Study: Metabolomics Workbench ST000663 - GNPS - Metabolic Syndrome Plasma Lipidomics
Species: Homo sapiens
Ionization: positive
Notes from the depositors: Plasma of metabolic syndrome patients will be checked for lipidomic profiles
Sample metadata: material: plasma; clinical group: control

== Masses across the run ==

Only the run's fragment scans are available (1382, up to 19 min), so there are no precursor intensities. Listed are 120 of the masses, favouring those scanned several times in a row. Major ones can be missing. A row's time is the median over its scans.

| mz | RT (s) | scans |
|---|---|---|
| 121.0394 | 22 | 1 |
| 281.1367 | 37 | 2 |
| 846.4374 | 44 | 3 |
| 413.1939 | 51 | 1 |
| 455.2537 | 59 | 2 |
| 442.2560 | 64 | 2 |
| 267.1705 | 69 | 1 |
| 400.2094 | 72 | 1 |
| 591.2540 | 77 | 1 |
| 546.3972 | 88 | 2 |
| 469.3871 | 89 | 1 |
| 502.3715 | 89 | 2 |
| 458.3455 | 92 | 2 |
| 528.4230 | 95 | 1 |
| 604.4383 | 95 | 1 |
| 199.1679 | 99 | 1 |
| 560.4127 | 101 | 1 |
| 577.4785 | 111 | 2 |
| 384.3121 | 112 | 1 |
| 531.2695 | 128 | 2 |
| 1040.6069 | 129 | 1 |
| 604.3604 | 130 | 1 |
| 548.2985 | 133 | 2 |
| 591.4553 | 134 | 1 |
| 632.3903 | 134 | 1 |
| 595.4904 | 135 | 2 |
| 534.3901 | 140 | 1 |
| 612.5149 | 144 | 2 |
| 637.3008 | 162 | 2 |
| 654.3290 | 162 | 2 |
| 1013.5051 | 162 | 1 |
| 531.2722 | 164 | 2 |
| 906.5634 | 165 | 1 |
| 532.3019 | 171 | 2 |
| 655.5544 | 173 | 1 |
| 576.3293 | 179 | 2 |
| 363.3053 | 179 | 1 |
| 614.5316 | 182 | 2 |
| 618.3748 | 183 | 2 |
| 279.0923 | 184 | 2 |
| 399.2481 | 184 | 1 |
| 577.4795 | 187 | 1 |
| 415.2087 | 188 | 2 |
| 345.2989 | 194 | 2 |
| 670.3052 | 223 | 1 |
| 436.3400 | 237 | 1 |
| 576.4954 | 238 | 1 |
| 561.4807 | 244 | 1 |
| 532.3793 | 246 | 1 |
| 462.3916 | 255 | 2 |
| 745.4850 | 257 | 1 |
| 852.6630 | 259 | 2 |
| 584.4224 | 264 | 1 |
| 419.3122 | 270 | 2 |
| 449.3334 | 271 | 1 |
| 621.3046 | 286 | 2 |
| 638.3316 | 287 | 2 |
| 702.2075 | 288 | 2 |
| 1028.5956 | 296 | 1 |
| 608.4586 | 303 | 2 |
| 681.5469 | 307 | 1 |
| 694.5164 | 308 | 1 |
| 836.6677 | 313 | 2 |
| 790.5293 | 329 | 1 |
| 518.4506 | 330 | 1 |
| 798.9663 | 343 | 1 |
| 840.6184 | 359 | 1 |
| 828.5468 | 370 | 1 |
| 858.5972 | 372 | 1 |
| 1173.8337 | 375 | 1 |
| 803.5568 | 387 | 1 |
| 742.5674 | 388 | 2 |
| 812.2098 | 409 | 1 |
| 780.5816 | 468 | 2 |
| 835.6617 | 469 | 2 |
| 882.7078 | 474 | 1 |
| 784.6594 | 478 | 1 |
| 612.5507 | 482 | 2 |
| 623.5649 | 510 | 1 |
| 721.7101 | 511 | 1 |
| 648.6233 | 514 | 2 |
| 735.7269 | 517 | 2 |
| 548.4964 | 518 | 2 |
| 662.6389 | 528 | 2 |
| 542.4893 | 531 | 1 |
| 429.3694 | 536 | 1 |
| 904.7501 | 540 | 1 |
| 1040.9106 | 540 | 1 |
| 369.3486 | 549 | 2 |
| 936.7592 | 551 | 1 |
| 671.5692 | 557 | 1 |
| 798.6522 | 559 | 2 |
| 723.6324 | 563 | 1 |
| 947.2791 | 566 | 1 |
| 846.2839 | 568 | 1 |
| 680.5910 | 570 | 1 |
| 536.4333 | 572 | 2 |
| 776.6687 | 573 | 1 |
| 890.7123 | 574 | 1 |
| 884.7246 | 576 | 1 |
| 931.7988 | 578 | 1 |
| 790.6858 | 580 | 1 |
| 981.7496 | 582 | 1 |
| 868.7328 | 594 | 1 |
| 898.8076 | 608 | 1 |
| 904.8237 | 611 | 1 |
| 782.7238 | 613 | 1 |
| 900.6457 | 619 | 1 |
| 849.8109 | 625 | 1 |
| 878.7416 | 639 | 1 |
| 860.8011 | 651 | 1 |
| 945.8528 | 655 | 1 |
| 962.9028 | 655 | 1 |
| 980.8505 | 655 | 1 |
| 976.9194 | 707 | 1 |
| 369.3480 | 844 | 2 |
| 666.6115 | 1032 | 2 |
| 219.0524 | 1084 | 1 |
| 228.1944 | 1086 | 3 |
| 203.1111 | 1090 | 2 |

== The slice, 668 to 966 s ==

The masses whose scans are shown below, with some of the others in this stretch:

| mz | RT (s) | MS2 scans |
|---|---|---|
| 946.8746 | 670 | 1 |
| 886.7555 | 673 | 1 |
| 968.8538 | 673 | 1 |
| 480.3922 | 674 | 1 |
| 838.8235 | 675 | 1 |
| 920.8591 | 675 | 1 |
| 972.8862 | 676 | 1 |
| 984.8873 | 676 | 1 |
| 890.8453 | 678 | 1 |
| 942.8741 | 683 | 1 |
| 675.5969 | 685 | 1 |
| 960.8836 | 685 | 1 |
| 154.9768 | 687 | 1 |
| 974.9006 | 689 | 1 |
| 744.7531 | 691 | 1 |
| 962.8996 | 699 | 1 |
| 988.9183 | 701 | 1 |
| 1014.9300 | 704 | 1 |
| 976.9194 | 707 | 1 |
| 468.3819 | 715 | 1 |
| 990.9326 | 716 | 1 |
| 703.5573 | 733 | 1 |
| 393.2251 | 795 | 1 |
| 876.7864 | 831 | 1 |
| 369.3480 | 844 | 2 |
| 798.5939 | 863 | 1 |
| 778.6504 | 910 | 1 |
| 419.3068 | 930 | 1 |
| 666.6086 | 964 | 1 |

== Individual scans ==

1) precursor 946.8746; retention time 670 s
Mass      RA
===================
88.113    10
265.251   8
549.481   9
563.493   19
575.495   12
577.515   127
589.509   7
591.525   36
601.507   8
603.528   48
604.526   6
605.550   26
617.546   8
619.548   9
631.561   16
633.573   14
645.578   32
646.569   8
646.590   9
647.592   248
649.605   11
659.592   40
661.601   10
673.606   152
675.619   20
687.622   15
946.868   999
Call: triacylglycerol; TG 57:2; C60H112O6; [M+NH4]+.
Peak formulas, by exact mass: 88.113 C5H14N+; 577.515 C37H69O4+; 591.525 C37H69NO4+•; 605.550 C39H73O4+; 631.561 C41H75O4+; 645.578 C42H77O4+; 647.592 C42H79O4+; 659.592 C43H79O4+; 687.622 C45H83O4+; 946.868 C60H116NO6+ precursor

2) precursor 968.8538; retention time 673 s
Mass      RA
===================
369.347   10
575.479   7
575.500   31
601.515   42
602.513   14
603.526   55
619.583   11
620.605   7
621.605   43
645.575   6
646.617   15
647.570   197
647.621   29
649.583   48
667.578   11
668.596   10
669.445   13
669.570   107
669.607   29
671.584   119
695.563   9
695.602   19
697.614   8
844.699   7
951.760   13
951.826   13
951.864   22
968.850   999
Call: Precursor ion composition C62H114NO6+; no structure assigned.
Peak formulas, by exact mass: 575.500 C37H67O4+; 601.515 C39H69O4+; 602.513 C38H68NO4+; 619.583 C44H75O+; 668.596 C44H78NO3+; 669.570 C43H75NO4+•; 669.607 C44H79NO3+•; 671.584 C43H77NO4+•; 697.614 C46H81O4+; 951.864 C62H113NO5+•

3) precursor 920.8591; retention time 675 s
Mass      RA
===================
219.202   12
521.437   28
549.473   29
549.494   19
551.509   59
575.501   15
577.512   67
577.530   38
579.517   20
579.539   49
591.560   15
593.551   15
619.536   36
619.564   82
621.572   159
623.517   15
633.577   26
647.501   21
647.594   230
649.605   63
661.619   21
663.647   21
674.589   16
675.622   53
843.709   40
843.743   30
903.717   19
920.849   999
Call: Ion formula C58H114NO6+; adduct and structure open. (p = 0.99). Class: Glycerolipids.
Peak formulas, by exact mass: 549.473 C34H63NO4+•; 593.551 C38H73O4+; 619.564 C40H75O4+; 633.577 C41H77O4+; 647.594 C42H79O4+

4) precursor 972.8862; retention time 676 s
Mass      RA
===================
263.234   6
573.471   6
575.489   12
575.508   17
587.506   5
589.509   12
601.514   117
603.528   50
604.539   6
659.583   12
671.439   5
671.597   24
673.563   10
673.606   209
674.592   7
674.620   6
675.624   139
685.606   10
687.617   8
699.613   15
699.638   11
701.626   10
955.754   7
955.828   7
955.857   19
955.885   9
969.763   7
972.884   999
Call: Level 3: TG 59:3 | C62H114O6 | [M+NH4]+.
Peak formulas, by exact mass: 601.514 C39H69O4+; 671.597 C44H79O4+; 675.624 C44H83O4+; 972.884 C62H118NO6+ precursor

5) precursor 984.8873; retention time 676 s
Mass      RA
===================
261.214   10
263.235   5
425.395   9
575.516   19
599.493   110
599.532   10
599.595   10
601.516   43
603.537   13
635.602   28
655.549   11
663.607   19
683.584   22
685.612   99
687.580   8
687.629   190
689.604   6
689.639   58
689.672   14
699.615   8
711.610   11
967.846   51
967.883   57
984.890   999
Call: Ion formula C63H118NO6+; adduct and structure open. (p = 1.00). Class: Glycerolipids.
Peak formulas, by exact mass: 425.395 C27H53O3+; 599.493 C38H65NO4+•; 599.595 C38H79O4+; 601.516 C39H69O4+; 603.537 C39H71O4+; 635.602 C44H77NO+•; 683.584 C44H77NO4+•; 685.612 C45H81O4+; 687.629 C45H83O4+; 689.639 C45H85O4+; 984.890 C63H118NO6+ precursor

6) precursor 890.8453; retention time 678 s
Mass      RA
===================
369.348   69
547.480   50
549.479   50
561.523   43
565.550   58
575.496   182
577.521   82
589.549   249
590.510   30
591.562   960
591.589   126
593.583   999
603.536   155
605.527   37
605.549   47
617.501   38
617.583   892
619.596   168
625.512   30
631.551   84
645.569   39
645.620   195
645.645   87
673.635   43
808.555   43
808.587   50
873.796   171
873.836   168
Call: Tentative composition C57H112NO5+.
Peak formulas, by exact mass: 369.348 C27H45+; 561.523 C37H69O3+; 565.550 C37H73O3+; 577.521 C37H69O4+; 593.583 C39H77O3+; 605.549 C39H73O4+; 617.583 C41H77O3+; 619.596 C41H79O3+; 645.620 C43H81O3+

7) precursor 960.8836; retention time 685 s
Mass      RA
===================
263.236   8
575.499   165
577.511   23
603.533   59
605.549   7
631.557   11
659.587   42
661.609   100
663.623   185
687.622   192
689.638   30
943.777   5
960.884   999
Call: Precursor ion composition C61H118NO6+; no structure assigned.
Peak formulas, by exact mass: 263.236 C18H31O+; 575.499 C37H67O4+; 603.533 C39H71O4+; 659.587 C42H77NO4+•; 661.609 C43H81O4+; 663.623 C43H83O4+; 687.622 C45H83O4+; 689.638 C45H85O4+; 960.884 C61H118NO6+ precursor

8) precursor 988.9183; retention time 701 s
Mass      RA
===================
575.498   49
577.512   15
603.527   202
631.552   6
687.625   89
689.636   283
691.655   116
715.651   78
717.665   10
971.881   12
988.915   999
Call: Level 4: C63H122NO6+.
Peak formulas, by exact mass: 575.498 C37H67O4+; 687.625 C45H83O4+; 691.655 C45H87O4+; 715.651 C46H85NO4+•; 988.915 C63H122NO6+ precursor

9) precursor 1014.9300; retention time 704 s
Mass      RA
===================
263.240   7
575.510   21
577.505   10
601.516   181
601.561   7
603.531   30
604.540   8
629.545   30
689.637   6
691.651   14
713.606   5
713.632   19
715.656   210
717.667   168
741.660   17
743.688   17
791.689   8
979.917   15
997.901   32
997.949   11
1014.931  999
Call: Lipid: TG 62:3 (C65H120O6, [M+NH4]+). Only the total of carbons and double bonds is known.
Peak formulas, by exact mass: 601.516 C39H69O4+; 603.531 C39H71O4+; 629.545 C41H73O4+; 715.656 C47H87O4+; 743.688 C49H91O4+; 1014.931 C65H124NO6+ precursor

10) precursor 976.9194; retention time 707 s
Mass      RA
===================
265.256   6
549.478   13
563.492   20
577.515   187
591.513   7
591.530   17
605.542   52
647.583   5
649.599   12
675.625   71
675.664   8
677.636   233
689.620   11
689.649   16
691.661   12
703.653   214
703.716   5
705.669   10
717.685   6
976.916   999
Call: triacylglycerol; TG 59:1; C62H118O6; [M+NH4]+. Sum composition; the individual chains are not resolved.
Peak formulas, by exact mass: 577.515 C37H69O4+; 591.530 C38H71O4+; 675.625 C44H83O4+; 691.661 C45H87O4+; 703.653 C46H87O4+; 705.669 C46H89O4+; 976.916 C62H122NO6+ precursor

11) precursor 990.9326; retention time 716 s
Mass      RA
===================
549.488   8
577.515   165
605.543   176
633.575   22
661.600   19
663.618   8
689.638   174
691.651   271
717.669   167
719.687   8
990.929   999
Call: Level 4: C63H124NO6+.
Peak formulas, by exact mass: 577.515 C37H69O4+; 689.638 C45H85O4+; 717.669 C47H89O4+; 990.929 C63H124NO6+ precursor

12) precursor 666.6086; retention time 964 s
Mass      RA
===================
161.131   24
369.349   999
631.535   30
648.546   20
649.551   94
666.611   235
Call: C45H80NO2+; most likely C45H76O2 as [M+NH4]+. No structure assigned. (p = 0.98). Class: Steroids and steroid derivatives.
Peak formulas, by exact mass: 369.349 C27H45+; 666.611 C45H80NO2+ precursor

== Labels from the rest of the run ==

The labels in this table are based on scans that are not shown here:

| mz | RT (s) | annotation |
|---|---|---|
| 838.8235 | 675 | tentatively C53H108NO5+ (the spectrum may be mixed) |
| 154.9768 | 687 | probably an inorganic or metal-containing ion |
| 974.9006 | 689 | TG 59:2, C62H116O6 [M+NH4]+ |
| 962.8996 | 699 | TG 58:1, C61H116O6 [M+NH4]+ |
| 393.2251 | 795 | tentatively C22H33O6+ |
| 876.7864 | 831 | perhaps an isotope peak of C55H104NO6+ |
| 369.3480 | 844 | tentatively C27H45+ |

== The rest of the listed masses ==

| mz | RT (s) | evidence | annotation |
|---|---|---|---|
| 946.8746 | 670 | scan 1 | TG 57:2, C60H112O6 [M+NH4]+ |
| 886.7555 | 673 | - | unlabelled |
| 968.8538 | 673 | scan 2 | C62H114NO6+ |
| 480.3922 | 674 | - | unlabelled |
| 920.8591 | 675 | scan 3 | C58H114NO6+ |
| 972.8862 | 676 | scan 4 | TG 59:3, C62H114O6 [M+NH4]+ |
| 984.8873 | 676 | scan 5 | C63H118NO6+ |
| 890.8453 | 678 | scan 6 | tentatively C57H112NO5+ |
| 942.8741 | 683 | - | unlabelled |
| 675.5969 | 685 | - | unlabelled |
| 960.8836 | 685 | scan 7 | C61H118NO6+ |
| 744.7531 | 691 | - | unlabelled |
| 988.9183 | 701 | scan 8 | C63H122NO6+ |
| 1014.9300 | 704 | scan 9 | TG 62:3, C65H120O6 [M+NH4]+ |
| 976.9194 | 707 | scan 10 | TG 59:1, C62H118O6 [M+NH4]+ |
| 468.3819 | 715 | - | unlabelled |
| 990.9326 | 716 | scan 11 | C63H124NO6+ |
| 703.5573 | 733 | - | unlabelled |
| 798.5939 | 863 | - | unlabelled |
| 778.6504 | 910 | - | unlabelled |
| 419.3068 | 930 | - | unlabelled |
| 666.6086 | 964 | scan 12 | probably C45H76O2 [M+NH4]+ |